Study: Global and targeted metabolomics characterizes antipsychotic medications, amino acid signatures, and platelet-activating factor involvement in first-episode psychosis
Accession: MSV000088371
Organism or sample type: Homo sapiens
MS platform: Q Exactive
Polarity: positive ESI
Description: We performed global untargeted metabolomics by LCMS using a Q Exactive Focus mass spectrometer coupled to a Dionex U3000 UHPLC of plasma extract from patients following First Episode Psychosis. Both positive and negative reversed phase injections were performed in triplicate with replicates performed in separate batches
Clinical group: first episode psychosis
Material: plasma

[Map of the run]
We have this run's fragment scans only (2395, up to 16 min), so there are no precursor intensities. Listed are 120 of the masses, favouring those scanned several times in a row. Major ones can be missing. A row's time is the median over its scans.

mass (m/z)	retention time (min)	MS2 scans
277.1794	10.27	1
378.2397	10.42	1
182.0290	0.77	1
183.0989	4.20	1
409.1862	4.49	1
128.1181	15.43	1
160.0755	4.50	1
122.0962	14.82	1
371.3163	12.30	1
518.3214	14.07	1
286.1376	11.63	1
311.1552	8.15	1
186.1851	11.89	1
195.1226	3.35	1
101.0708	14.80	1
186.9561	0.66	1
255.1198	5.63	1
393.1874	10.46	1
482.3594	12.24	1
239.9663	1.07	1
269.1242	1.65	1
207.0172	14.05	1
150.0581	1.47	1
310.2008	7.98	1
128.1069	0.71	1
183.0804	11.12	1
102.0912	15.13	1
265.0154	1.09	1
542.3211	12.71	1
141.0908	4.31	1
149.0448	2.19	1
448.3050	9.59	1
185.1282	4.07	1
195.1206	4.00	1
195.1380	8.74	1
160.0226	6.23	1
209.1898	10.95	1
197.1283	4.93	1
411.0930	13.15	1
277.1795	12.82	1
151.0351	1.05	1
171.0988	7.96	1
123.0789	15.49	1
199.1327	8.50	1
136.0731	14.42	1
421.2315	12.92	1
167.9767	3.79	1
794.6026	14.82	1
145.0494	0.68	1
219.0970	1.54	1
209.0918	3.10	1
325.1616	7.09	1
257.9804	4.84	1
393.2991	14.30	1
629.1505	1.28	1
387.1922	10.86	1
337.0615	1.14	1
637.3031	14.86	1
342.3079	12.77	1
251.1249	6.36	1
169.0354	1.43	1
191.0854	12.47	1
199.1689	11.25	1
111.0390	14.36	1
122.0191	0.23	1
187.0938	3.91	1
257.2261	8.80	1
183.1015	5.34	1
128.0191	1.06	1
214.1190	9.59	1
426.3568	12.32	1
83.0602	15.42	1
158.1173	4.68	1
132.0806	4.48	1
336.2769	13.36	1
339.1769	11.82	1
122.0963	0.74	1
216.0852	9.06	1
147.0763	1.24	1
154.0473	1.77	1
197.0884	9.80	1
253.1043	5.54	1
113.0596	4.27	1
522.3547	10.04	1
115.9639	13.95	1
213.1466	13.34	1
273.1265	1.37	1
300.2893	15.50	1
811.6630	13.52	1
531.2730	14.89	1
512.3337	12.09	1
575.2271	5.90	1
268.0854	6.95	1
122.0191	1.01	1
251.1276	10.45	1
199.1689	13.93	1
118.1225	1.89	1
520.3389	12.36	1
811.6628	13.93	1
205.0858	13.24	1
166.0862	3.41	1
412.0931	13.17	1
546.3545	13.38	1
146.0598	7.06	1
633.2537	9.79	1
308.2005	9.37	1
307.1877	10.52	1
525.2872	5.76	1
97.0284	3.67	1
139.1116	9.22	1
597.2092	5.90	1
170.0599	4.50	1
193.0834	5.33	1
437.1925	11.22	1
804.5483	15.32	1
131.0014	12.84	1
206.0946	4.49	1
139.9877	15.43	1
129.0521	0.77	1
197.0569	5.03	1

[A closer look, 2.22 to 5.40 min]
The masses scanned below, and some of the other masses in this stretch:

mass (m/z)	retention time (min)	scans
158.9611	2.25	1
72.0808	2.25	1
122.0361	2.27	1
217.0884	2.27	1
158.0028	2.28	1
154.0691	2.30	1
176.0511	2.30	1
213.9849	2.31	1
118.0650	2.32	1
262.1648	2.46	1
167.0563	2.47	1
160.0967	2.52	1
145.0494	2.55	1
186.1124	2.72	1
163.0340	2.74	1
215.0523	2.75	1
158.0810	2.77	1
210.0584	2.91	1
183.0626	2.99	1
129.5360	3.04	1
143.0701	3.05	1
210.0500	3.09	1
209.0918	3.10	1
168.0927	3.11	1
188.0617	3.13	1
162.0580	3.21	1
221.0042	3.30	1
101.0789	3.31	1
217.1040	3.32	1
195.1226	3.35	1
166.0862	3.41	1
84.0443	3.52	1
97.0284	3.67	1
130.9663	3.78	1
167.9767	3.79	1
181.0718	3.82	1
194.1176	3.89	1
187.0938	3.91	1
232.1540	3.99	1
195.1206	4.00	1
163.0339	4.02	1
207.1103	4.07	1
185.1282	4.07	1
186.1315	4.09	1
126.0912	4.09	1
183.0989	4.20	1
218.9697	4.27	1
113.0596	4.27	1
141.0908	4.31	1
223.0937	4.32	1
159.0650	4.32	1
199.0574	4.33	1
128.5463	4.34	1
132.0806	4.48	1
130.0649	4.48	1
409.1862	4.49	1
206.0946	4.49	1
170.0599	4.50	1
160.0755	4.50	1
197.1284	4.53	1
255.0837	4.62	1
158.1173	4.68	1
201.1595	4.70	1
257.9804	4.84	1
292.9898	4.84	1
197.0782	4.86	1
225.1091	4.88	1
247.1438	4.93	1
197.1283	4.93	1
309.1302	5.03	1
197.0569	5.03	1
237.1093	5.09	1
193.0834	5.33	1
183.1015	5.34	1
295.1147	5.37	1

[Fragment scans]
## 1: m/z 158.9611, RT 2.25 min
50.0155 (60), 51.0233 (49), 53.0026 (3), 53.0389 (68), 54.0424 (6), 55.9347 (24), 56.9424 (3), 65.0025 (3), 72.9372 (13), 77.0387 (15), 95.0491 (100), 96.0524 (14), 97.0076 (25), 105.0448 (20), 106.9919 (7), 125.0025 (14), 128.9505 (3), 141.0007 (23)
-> Likely iron adduct ion: FeC3H5NO3+. A better scan would help confirm this. Confidence 0.95.

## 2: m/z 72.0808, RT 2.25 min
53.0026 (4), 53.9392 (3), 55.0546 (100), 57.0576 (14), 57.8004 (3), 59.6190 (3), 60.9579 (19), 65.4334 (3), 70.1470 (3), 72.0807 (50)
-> Ion formula C4H10N+; adduct and structure open. Confidence 1.00.
Annotated peaks: m/z 55.0546 C4H7+; m/z 72.0807 C4H10N+ precursor

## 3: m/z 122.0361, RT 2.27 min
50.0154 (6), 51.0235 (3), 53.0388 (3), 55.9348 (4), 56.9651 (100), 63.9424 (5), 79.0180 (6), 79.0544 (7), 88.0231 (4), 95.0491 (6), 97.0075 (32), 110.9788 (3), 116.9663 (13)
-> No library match. Formula: undetermined. By mass alone: 79.0180 C5H3O+.

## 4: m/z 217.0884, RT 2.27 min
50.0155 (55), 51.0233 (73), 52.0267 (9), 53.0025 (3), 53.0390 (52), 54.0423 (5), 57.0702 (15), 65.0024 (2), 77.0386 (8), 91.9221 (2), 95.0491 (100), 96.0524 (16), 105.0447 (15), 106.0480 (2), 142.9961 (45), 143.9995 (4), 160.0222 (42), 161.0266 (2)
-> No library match. Formula candidates: C10H17O3S+ 0.27. By mass alone: 95.0491 C6H7O+, 57.0702 C4H9+, 53.0390 C4H5+, 51.0233 C4H3+.

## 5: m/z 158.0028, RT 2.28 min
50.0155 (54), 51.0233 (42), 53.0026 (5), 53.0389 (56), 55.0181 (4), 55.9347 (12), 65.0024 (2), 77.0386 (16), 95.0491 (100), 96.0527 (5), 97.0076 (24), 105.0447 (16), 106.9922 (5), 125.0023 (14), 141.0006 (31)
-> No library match. Formula: undetermined.

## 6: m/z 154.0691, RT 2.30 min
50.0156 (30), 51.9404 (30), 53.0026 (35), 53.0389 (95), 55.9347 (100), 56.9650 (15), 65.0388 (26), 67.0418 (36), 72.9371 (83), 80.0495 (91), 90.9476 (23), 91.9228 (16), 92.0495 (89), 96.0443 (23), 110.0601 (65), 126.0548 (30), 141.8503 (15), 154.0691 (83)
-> Ion formula C7H9N2O2+; adduct and structure open. The selected precursor is its M+1 isotope peak. Confidence 0.94.

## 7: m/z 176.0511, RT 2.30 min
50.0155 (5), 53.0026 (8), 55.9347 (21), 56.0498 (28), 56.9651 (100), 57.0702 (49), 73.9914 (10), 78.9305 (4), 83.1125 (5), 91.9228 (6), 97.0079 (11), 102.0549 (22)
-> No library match. Formula: undetermined. By mass alone: 57.0702 C4H9+, 56.0498 C3H6N+.

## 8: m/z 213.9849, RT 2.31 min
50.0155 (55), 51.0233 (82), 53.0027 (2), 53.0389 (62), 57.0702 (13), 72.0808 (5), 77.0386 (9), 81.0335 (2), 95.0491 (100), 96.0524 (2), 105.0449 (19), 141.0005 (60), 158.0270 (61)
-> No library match. Formula candidates: C8H9BrNO+ 0.09.

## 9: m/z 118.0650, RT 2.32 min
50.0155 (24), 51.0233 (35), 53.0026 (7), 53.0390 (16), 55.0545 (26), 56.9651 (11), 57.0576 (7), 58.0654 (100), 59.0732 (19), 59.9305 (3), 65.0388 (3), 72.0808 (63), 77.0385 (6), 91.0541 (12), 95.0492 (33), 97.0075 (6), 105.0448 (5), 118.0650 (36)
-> Ion formula C8H8N+; adduct and structure open.

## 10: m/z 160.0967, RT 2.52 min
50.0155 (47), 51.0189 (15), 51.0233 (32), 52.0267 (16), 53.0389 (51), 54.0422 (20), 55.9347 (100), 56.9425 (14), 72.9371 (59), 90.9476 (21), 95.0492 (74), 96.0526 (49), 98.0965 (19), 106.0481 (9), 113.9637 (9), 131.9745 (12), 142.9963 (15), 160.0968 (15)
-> Likely formula C7H13NO3 ([M+H]+, ion C7H14NO3+). Much of the strong signal is not assigned to this ion.

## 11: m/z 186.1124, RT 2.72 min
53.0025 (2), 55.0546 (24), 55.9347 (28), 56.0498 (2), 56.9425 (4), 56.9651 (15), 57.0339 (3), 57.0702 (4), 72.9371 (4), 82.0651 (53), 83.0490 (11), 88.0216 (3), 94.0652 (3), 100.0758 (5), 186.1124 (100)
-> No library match. Formula: undetermined. By mass alone: 100.0758 C5H10NO+, 94.0652 C6H8N+, 83.0490 C5H7O+, 82.0651 C5H8N+, 57.0702 C4H9+, 57.0339 C3H5O+, 55.0546 C4H7+.

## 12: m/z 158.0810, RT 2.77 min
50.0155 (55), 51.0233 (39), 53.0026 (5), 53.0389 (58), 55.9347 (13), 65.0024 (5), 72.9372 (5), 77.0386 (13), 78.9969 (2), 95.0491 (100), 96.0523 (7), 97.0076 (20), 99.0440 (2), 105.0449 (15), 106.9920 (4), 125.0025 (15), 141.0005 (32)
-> Ion formula C7H12NO3+; adduct and structure open. Confidence 0.97.
Annotated peaks: m/z 50.0155 C4H2+•; m/z 51.0233 C4H3+; m/z 53.0026 C3HO+; m/z 53.0389 C4H5+; m/z 65.0024 C4HO+; m/z 77.0386 C6H5+; m/z 95.0491 C6H7O+

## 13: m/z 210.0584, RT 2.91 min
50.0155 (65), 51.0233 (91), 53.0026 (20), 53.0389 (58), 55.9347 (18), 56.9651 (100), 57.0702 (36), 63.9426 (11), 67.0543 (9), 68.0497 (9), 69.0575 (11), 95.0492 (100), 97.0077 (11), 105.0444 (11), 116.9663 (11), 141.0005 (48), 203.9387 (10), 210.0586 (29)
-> Best ion formula, uncertain: C10H12NO2S+. This ion alone may not settle the call. Confidence 0.85.
Annotated peaks: m/z 50.0155 C4H2+•; m/z 51.0233 C4H3+; m/z 53.0026 C3HO+; m/z 53.0389 C4H5+; m/z 57.0702 C4H9+; m/z 67.0543 C5H7+; m/z 68.0497 C4H6N+; m/z 95.0492 C6H7O+; m/z 141.0005 C6H5O2S+; m/z 210.0586 C10H12NO2S+ precursor

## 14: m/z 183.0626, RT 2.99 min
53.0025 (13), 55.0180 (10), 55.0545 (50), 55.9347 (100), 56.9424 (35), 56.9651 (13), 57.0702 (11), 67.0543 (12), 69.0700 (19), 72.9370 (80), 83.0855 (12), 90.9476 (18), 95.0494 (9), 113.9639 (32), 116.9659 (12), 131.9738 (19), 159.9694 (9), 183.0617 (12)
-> Ion formula C7H12NaO4+; adduct and structure open. Much of the strong signal is not assigned to this ion.

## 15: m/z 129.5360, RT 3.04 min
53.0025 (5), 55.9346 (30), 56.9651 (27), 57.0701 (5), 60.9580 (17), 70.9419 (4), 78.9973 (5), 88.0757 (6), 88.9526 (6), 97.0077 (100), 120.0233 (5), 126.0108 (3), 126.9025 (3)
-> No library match. Formula: undetermined.

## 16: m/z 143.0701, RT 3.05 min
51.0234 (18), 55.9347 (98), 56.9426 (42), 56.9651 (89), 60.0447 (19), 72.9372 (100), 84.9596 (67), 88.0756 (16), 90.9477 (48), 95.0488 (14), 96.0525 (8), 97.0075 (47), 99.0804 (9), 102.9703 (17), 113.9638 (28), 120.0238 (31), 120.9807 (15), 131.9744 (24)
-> Best ion formula, uncertain: C7H11O3+. This ion alone may not settle the call. Much of the strong signal is not assigned to this ion.

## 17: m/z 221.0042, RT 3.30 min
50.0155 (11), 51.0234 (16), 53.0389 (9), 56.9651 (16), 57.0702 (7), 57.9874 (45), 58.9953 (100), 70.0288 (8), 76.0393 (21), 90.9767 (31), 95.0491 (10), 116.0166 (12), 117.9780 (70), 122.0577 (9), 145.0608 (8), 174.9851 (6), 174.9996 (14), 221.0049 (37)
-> Likely formula C6H8N2O3S2 ([M+H]+, ion C6H9N2O3S2+). Confidence 0.92.
Ranked candidates for C6H8N2O3S2 [M+H]+: O=C(O)CNC(=O)C1CSC(=S)N1 (0.33); something else (0.67)
Annotated peaks: m/z 50.0155 C4H2+•; m/z 51.0234 C4H3+; m/z 53.0389 C4H5+; m/z 57.0702 C4H9+; m/z 58.9953 C2H3S+; m/z 70.0288 C3H4NO+; m/z 76.0393 C2H6NO2+; m/z 95.0491 C6H7O+; m/z 116.0166 C4H6NOS+; m/z 117.9780 C3H4NS2+; m/z 145.0608 C5H9N2O3+; m/z 174.9996 C5H7N2OS2+; m/z 221.0049 C6H9N2O3S2+ precursor

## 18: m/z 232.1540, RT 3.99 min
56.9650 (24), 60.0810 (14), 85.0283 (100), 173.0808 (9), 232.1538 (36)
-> Ion formula C11H22NO4+; adduct and structure open. Confidence 1.00.
Annotated peaks: m/z 60.0810 C3H10N+; m/z 85.0283 C4H5O2+; m/z 173.0808 C8H13O4+; m/z 232.1538 C11H22NO4+ precursor

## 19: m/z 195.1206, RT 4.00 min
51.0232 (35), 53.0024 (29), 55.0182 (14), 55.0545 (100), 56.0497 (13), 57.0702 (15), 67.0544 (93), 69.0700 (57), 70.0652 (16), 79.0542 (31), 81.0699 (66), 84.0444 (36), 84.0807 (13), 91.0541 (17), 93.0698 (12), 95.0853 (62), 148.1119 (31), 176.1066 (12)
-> Best ion formula, uncertain: C11H16NO2+. The selected precursor is its M+1 isotope peak. Confidence 0.83.

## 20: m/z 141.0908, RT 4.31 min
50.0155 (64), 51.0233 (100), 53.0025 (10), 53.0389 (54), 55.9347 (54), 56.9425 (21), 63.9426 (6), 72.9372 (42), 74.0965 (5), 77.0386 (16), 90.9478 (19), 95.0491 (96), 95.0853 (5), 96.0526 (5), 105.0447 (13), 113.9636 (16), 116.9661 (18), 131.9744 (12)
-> Ion formula C8H13O2+; adduct and structure open. Confidence 0.99.
Annotated peaks: m/z 50.0155 C4H2+•; m/z 51.0233 C4H3+; m/z 53.0025 C3HO+; m/z 53.0389 C4H5+; m/z 77.0386 C6H5+; m/z 95.0491 C6H7O+; m/z 95.0853 C7H11+

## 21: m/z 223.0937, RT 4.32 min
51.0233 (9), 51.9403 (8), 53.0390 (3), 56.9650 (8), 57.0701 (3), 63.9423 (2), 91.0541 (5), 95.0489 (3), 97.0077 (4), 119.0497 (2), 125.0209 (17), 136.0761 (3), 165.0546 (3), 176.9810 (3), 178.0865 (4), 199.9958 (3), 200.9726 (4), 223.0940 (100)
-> Likely formula C10H16O4 ([M+Na]+, ion C10H16NaO4+). Confidence 0.79.
Annotated peaks: m/z 51.0233 C4H3+; m/z 53.0390 C4H5+; m/z 57.0701 C4H9+; m/z 91.0541 C7H7+; m/z 95.0489 C6H7O+; m/z 119.0497 C8H7O+; m/z 125.0209 C4H6NaO3+; m/z 223.0940 C10H16NaO4+ precursor

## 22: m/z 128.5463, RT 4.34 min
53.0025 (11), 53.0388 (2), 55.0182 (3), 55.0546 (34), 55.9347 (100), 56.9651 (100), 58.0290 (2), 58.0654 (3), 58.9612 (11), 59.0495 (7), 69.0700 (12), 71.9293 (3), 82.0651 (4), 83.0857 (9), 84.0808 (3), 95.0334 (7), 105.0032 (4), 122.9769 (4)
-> Reads as inorganic or metal-containing ion. Confidence 0.80.

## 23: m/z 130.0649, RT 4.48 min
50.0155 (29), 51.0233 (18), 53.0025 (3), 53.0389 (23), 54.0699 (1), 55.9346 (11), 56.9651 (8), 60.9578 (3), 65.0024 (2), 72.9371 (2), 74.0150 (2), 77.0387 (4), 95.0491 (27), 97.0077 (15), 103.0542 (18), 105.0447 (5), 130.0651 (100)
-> Ion formula C9H8N+; adduct and structure open. Confidence 0.99.
Annotated peaks: m/z 50.0155 C4H2+•; m/z 51.0233 C4H3+; m/z 53.0389 C4H5+; m/z 77.0387 C6H5+; m/z 103.0542 C8H7+; m/z 130.0651 C9H8N+ precursor

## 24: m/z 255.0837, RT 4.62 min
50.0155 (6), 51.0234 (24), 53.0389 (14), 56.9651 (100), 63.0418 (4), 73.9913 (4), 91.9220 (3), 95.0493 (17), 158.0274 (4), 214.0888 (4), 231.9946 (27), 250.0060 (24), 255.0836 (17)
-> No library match. Formula: undetermined. By mass alone: 95.0493 C6H7O+, 53.0389 C4H5+, 51.0234 C4H3+.

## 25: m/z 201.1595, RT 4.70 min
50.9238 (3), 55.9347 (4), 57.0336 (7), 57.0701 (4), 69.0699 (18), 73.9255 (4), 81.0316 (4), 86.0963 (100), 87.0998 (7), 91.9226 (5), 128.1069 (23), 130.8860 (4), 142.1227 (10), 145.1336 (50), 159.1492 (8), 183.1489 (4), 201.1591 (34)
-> [M+H]+ of C10H20N2O2; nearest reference CCC(=O)NCCCCCNC(C)=O, or a close isomer.
Annotated peaks: m/z 57.0336 C3H5O+; m/z 69.0699 C5H9+; m/z 86.0963 C5H12N+; m/z 128.1069 C7H14NO+; m/z 142.1227 C8H16NO+; m/z 145.1336 C7H17N2O+; m/z 159.1492 C8H19N2O+; m/z 183.1489 C10H19N2O+; m/z 201.1591 C10H21N2O2+ precursor

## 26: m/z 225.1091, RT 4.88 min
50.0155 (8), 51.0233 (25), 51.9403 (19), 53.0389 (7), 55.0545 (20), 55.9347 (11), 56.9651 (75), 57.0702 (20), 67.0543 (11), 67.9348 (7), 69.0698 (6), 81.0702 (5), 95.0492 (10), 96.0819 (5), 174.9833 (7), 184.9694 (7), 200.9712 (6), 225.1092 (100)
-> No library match. Formula: undetermined. By mass alone: 81.0702 C6H9+, 69.0698 C5H9+, 67.0543 C5H7+, 57.0702 C4H9+, 55.0545 C4H7+, 53.0389 C4H5+.

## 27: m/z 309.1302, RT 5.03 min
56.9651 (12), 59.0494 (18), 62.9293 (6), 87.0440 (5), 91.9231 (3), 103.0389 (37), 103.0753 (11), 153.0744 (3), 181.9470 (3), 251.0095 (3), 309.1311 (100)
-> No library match. Formula: undetermined. By mass alone: 103.0753 C5H11O2+, 103.0389 C4H7O3+, 87.0440 C4H7O2+, 59.0494 C3H7O+.

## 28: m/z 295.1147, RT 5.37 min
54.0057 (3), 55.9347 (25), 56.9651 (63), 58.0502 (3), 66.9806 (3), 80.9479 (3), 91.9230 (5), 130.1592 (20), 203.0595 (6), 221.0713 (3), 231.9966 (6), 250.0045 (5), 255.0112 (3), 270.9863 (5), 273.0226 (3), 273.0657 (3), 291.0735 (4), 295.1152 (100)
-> Best ion formula, uncertain: C13H20NaO6+. This ion alone may not settle the call.

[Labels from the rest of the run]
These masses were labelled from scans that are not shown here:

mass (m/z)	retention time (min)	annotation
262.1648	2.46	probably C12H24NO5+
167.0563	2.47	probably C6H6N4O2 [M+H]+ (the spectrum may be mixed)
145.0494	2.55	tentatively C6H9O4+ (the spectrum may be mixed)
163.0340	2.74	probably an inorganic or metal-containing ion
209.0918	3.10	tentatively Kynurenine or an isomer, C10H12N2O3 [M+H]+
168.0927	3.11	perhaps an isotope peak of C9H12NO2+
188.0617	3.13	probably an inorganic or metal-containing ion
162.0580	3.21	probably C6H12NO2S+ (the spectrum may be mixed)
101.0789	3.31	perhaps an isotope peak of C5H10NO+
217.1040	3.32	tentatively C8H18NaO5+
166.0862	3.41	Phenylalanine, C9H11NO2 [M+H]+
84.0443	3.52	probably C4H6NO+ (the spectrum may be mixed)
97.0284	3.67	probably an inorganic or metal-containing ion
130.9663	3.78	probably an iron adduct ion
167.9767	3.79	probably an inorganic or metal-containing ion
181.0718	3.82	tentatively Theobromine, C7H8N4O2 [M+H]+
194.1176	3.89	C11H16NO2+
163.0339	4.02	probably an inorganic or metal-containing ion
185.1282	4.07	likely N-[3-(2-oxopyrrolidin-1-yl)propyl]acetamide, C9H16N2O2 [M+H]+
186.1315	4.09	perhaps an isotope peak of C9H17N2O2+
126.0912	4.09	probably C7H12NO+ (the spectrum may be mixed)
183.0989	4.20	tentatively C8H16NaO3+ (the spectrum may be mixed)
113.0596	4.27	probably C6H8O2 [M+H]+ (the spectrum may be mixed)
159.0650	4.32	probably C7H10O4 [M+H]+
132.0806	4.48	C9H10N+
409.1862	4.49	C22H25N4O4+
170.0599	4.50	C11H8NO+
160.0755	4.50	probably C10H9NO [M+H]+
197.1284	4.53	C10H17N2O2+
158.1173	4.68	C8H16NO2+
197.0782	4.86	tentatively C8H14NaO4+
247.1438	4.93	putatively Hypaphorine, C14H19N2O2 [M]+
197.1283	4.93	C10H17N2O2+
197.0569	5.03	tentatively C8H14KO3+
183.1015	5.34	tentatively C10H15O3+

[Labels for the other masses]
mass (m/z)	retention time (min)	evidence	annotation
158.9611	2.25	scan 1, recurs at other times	probably an iron adduct ion (perhaps background, or a peak's tail)
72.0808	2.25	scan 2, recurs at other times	C4H10N+ (perhaps background, or a peak's tail)
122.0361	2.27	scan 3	unassigned
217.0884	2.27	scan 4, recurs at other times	unassigned (perhaps background, or a peak's tail)
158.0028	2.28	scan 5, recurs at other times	unassigned (perhaps background, or a peak's tail)
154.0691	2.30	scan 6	perhaps an isotope peak of C7H9N2O2+
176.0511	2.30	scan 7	unassigned
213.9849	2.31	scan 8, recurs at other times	unassigned (perhaps background, or a peak's tail)
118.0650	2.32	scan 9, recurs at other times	probably C8H8N+ (perhaps background, or a peak's tail)
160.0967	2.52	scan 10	probably C7H13NO3 [M+H]+ (the spectrum may be mixed)
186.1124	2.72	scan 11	unassigned
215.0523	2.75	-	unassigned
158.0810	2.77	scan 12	C7H12NO3+
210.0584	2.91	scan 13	tentatively C10H12NO2S+
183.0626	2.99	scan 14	probably C7H12NaO4+ (the spectrum may be mixed)
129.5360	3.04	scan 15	unassigned
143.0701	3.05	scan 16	tentatively C7H11O3+ (the spectrum may be mixed)
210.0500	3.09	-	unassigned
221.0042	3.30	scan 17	probably C6H8N2O3S2 [M+H]+
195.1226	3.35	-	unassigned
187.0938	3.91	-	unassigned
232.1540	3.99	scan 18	C11H22NO4+
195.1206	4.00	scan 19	perhaps an isotope peak of C11H16NO2+
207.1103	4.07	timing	probably [M+Na]+ of the molecule that gives 185.1282 (likely N-[3-(2-oxopyrrolidin-1-yl)propyl]acetamide)
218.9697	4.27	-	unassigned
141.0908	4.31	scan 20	C8H13O2+
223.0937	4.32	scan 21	probably C10H16O4 [M+Na]+
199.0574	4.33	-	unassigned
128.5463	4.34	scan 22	probably an inorganic or metal-containing ion
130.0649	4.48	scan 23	C9H8N+
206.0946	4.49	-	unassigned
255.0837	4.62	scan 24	unassigned
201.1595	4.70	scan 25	tentatively CCC(=O)NCCCCCNC(C)=O or an isomer, C10H20N2O2 [M+H]+
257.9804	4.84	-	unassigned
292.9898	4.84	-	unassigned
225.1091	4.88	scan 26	unassigned
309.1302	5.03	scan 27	unassigned
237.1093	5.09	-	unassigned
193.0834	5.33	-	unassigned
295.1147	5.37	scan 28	tentatively C13H20NaO6+

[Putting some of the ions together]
- At 4.07 min, 2 masses probably come from one molecule, likely N-[3-(2-oxopyrrolidin-1-yl)propyl]acetamide (C9H16N2O2): 185.1282 [M+H]+ and 207.1103 [M+Na]+.